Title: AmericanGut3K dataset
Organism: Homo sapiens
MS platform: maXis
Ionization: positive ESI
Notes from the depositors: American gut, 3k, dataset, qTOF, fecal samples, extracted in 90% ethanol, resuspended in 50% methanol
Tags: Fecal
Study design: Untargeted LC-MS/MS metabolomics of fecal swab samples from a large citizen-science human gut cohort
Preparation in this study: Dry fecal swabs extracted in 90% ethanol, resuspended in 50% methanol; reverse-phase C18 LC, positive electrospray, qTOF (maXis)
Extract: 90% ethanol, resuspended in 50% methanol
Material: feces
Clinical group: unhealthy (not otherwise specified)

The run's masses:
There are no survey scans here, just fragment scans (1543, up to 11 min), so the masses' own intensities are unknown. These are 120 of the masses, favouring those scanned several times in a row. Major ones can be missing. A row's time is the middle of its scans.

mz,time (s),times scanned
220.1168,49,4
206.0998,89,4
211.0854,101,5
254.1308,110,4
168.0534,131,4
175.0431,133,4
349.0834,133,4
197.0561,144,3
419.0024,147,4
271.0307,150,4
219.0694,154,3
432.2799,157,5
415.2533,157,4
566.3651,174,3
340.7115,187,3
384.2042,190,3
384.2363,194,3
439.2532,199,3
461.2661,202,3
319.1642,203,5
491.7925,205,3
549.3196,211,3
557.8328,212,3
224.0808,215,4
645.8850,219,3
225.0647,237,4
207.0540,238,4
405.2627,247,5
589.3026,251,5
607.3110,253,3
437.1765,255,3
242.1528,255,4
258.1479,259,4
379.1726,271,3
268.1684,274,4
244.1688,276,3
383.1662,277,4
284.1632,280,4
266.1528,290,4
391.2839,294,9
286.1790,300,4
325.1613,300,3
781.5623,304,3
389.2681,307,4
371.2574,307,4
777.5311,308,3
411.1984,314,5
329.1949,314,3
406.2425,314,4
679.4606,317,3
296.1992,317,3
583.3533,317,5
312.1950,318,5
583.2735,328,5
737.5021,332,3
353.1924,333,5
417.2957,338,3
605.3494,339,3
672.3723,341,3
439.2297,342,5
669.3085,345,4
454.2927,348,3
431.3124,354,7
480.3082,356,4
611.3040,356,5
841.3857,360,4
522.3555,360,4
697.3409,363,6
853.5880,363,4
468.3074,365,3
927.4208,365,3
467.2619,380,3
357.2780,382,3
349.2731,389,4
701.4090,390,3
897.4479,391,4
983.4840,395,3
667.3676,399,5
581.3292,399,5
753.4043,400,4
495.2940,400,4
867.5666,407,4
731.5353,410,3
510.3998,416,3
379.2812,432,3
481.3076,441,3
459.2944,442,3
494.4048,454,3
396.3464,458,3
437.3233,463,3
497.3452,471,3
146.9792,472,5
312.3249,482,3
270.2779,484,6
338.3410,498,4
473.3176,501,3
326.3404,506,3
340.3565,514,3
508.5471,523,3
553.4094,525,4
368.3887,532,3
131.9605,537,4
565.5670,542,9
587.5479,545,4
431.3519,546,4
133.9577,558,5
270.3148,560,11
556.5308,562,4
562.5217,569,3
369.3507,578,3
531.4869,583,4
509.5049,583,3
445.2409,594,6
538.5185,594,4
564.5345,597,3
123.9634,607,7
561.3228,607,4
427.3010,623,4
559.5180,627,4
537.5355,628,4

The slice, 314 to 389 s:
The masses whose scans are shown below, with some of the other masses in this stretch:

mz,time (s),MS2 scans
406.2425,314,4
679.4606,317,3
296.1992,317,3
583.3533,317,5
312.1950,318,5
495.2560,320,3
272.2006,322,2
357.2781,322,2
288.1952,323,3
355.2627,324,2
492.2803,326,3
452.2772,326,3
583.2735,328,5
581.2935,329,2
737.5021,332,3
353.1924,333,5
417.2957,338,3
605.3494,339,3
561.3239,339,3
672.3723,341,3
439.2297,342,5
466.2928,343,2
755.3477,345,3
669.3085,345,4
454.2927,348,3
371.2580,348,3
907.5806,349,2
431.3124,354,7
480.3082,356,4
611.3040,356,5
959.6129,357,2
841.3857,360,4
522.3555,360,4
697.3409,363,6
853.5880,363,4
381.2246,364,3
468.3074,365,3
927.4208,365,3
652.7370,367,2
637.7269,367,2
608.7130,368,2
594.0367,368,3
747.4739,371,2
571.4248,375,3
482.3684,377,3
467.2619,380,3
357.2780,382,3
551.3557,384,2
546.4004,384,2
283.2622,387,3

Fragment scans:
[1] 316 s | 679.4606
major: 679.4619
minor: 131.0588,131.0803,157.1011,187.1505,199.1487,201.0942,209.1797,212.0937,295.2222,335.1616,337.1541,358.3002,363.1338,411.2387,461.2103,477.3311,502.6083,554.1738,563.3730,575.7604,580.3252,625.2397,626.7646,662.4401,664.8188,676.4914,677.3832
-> Best ion formula, uncertain: C33H68NaO12+. This ion alone may not settle the call.

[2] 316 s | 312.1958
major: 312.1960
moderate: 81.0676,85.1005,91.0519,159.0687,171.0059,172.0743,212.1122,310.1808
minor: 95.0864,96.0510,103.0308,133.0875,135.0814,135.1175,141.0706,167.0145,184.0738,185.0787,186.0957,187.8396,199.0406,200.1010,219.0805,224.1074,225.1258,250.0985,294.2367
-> Best ion formula, uncertain: C20H26NO2+. This scan alone may not settle the call.

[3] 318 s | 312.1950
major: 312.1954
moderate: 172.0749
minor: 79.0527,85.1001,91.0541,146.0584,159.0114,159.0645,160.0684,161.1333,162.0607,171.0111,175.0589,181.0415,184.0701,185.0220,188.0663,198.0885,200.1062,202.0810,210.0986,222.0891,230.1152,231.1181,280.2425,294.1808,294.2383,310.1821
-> Composition C20H26NO2+; not identified further.

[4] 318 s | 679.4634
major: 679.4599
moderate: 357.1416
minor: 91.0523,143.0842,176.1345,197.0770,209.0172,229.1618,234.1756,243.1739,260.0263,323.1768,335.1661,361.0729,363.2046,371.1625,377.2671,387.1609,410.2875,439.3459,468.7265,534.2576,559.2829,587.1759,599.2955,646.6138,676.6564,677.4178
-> Best ion formula, uncertain: C44H64NaO4+. This ion alone may not settle the call.

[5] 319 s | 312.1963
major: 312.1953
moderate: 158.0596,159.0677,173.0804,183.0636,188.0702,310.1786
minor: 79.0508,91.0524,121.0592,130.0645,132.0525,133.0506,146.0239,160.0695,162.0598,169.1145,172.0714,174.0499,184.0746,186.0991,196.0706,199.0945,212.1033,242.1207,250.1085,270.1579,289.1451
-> Best ion formula, uncertain: C20H26NO2+.

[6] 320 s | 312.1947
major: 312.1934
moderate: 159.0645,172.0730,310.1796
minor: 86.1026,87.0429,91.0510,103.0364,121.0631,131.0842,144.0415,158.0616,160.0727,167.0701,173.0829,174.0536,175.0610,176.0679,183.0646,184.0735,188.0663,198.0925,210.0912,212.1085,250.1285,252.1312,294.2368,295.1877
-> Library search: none. No formula scored well. Small ions: 87.0429 C4H7O2+.

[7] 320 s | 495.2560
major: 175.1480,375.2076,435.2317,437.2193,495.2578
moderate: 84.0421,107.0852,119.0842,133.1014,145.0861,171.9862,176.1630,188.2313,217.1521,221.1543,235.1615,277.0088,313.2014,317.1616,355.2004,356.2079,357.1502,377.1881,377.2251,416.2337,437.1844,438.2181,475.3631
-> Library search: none. No formula scored well. Neutral losses: C2H4O2 to 435.2317. Small ions: 107.0852 C8H11+.

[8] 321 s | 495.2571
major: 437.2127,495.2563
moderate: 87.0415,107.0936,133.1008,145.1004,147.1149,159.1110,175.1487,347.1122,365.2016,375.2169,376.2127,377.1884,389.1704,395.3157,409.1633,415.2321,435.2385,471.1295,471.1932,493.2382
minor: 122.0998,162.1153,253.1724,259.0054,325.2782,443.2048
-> Best ion formula, uncertain: C24H40NaO9+. This scan alone may not settle the call.

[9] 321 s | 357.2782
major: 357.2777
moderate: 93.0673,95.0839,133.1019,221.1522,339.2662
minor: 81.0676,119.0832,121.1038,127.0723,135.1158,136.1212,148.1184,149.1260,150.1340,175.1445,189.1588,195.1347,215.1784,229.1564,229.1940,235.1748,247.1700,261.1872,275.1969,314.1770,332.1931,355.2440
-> Composition C24H37O2+; not identified further.

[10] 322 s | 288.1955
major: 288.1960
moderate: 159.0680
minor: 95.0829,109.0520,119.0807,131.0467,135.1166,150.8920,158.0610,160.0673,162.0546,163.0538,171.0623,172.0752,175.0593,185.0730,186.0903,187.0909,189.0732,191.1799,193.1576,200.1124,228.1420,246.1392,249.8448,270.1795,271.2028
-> Composition C18H26NO2+; not identified further. This scan alone may not settle the call.
Peaks: 288.1960: precursor; 193.1576: C13H21O+; 186.0903: C12H12NO+; 172.0752: C11H10NO+; 162.0546: C9H8NO2+; 135.1166: C10H15+; 131.0467: C9H7O+

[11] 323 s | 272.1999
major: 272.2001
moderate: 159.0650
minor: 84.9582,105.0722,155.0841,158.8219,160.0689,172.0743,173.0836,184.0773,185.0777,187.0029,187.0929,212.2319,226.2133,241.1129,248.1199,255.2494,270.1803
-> Ion C18H26NO+, likely [M+H]+ of C18H25NO; structure open.

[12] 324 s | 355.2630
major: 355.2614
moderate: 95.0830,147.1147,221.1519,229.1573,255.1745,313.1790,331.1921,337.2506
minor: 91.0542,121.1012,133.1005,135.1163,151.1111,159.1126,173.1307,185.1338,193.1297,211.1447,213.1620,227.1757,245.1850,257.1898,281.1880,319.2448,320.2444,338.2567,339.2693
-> Best ion formula, uncertain: C24H35O2+. Possibly formed in the source.
Peaks: 355.2614: precursor; 337.2506: C24H33O+; 281.1880: C20H25O+; 257.1898: C18H25O+; 255.1745: C18H23O+; 229.1573: C16H21O+; 227.1757: C17H23+; 221.1519: C14H21O2+; 213.1620: C16H21+; 211.1447: C16H19+; 173.1307: C13H17+; 151.1111: C10H15O+; 147.1147: C11H15+; 135.1163: C10H15+; 133.1005: C10H13+; 121.1012: C9H13+; 91.0542: C7H7+

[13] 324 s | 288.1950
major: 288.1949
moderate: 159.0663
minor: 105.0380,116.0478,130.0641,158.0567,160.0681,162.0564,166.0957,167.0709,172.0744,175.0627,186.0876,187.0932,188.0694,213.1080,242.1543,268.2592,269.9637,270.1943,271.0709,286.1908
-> Best ion formula, uncertain: C18H26NO2+. This scan alone may not settle the call.

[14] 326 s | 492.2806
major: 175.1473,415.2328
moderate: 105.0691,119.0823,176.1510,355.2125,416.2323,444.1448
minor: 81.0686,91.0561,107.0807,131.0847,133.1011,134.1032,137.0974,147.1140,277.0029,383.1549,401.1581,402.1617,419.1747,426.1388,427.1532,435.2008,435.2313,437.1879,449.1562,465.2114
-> Ion C23H42NO10+, likely [M+NH4]+ of C23H38O10; structure open. This scan alone may not settle the call.
Peaks: 415.2328: C21H35O8+; 175.1473: C13H19+; 133.1011: C10H13+; 131.0847: C10H11+; 105.0691: C8H9+; 81.0686: C6H9+

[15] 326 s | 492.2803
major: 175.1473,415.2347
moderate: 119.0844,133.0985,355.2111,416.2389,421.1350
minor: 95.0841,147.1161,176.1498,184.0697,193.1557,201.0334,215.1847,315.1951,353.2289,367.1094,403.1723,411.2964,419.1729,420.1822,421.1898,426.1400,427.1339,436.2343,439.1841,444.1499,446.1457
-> Best ion formula, uncertain: C23H42NO10+.
Peaks: 420.1822: C18H30NO10+; 353.2289: C20H33O5+; 315.1951: C20H27O3+; 193.1557: C13H21O+; 175.1473: C13H19+; 147.1161: C11H15+; 119.0844: C9H11+; 95.0841: C7H11+

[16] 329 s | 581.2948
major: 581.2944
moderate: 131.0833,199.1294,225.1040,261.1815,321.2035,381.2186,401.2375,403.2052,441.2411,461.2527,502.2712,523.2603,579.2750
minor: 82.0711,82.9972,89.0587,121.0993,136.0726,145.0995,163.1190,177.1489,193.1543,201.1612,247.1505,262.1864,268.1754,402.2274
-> Best ion formula, uncertain: C30H45O11+. This scan alone may not settle the call.

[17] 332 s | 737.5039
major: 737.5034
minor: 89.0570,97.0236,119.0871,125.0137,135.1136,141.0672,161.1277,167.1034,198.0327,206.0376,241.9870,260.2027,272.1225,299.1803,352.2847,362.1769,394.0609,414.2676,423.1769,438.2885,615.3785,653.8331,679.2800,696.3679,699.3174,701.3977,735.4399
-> Composition C36H74NaO13+; not identified further. This ion alone may not settle the call.

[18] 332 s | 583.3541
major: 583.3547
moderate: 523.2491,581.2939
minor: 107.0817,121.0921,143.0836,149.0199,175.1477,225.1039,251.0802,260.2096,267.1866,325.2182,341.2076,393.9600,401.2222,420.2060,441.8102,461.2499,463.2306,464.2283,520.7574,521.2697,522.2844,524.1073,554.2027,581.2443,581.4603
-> Best ion formula, uncertain: C33H52NaO7+. This ion alone may not settle the call.

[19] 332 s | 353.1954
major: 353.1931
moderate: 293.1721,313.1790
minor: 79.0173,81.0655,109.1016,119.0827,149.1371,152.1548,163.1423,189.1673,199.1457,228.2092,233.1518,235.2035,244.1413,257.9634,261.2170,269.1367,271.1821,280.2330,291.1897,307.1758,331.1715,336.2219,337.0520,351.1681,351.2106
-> Best ion formula, uncertain: C17H30NaO6+. This scan alone may not settle the call.

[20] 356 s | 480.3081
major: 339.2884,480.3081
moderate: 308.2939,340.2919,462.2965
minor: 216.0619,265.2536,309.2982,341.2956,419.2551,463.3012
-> [M+H]+ of LPE 18:1, C23H46NO7P (rule-based lipid annotation). The chain is known only by its carbons and double bonds.
Peaks: 480.3081: precursor; 462.2965: C23H45NO6P+; 419.2551: C21H40O6P+; 339.2884: C21H39O3+; 308.2939: C20H38NO+

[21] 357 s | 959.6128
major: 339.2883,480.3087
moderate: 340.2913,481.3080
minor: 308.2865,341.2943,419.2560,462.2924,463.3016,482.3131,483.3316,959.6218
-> Appears at about the same time as scan 20, and together they fit one molecule, C23H46NO7P, as [M+H]+ there and [2M+H]+ here. The ion is then C46H93N2O14P2+.

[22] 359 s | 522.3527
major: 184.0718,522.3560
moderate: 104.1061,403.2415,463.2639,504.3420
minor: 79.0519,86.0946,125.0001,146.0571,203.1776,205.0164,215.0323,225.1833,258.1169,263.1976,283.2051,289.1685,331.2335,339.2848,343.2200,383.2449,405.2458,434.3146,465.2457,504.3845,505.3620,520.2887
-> lysophosphatidylcholine; LPC 18:1; C26H52NO7P; [M+H]+. The chain is known only by its carbons and double bonds.
Peaks: 522.3560: precursor; 504.3420: C26H51NO6P+; 343.2200: C15H36O6P+; 339.2848: C21H39O3+; 283.2051: C20H27O+; 263.1976: C17H27O2+; 203.1776: C15H23+; 184.0718: C5H15NO4P+; 125.0001: C2H6O4P+; 104.1061: C5H14NO+; 86.0946: C5H12N+

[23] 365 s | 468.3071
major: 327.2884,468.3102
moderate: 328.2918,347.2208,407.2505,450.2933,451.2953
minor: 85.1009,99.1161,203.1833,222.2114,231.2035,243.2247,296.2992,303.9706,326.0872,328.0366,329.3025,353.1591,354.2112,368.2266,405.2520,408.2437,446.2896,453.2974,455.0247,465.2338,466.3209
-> [M+H]+ of LPE 17:0, C22H46NO7P (rule-based lipid annotation). The spectrum gives chain length, not branching or attachment site.
Peaks: 468.3102: precursor; 450.2933: C22H45NO6P+; 407.2505: C20H40O6P+; 329.3025: C20H41O3+; 327.2884: C20H39O3+; 85.1009: C6H13+

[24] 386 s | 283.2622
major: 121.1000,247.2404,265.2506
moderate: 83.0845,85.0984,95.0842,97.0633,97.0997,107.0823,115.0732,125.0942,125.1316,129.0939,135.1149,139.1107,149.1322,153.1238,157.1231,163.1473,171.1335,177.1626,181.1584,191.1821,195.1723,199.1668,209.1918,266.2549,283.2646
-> Composition C18H35O2+; not identified further.
Peaks: 265.2506: C18H33O+; 247.2404: C18H31+; 199.1668: C12H23O2+; 195.1723: C13H23O+; 181.1584: C12H21O+; 149.1322: C11H17+; 139.1107: C9H15O+; 135.1149: C10H15+; 125.1316: C9H17+; 125.0942: C8H13O+; 121.1000: C9H13+; 115.0732: C6H11O2+; 97.0997: C7H13+; 97.0633: C6H9O+; 95.0842: C7H11+; 83.0845: C6H11+

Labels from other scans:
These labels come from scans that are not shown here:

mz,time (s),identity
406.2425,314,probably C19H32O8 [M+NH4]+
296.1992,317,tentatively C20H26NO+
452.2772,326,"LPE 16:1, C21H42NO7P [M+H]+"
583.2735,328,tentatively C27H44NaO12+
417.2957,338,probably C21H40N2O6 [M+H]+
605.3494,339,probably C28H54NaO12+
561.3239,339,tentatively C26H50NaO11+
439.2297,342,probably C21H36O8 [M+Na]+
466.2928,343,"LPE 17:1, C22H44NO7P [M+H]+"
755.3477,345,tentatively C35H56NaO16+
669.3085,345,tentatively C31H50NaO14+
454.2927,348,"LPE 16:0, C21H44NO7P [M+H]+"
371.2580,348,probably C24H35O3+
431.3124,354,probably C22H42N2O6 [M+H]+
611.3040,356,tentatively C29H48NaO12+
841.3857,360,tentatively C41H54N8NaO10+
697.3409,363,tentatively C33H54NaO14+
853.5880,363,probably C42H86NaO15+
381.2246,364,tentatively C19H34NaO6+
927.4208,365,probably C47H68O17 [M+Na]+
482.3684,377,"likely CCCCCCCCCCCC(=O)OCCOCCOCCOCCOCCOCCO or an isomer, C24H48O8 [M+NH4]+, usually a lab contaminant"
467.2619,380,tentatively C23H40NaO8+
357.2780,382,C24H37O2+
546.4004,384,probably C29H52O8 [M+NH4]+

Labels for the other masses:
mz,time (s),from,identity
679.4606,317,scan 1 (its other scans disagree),tentatively C33H68NaO12+
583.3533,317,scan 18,tentatively C33H52NaO7+
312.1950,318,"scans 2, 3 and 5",tentatively C20H26NO2+
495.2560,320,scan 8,tentatively C24H40NaO9+
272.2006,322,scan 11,probably C18H25NO [M+H]+
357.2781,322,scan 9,probably C24H37O2+
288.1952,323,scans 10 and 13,probably C18H26NO2+
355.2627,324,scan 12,tentatively C24H35O2+
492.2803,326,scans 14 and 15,probably C23H38O10 [M+NH4]+
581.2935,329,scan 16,tentatively C30H45O11+
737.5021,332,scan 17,probably C36H74NaO13+
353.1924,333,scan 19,tentatively C17H30NaO6+
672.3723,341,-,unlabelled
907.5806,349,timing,probably [2M+H]+ of the molecule that gives 454.2927 (LPE 16:0)
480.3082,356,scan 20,"LPE 18:1, C23H46NO7P [M+H]+"
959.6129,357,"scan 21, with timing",probably [2M+H]+ of the molecule that gives 480.3082 (LPE 18:1)
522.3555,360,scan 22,"LPC 18:1, C26H52NO7P [M+H]+"
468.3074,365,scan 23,"LPE 17:0, C22H46NO7P [M+H]+"
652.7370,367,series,"probably an ethoxylated polymer, in a series with steps of C2H4O"
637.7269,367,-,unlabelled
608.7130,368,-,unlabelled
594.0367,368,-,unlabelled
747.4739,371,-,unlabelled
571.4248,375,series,"probably an ethoxylated polymer, in a series with steps of C2H4O"
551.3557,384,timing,probably [M+Na]+ of the molecule that gives 546.4004 (C29H52O8)
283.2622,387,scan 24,C18H35O2+

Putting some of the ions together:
- At 348 s, 2 masses probably come from one molecule, LPE 16:0 (C21H44NO7P): 454.2927 [M+H]+ and 907.5806 [2M+H]+.
- At 356 s, 2 masses probably come from one molecule, LPE 18:1 (C23H46NO7P): 480.3082 [M+H]+ and 959.6129 [2M+H]+.
- At 384 s, 2 masses probably come from one molecule, C29H52O8: 546.4004 [M+NH4]+ and 551.3557 [M+Na]+.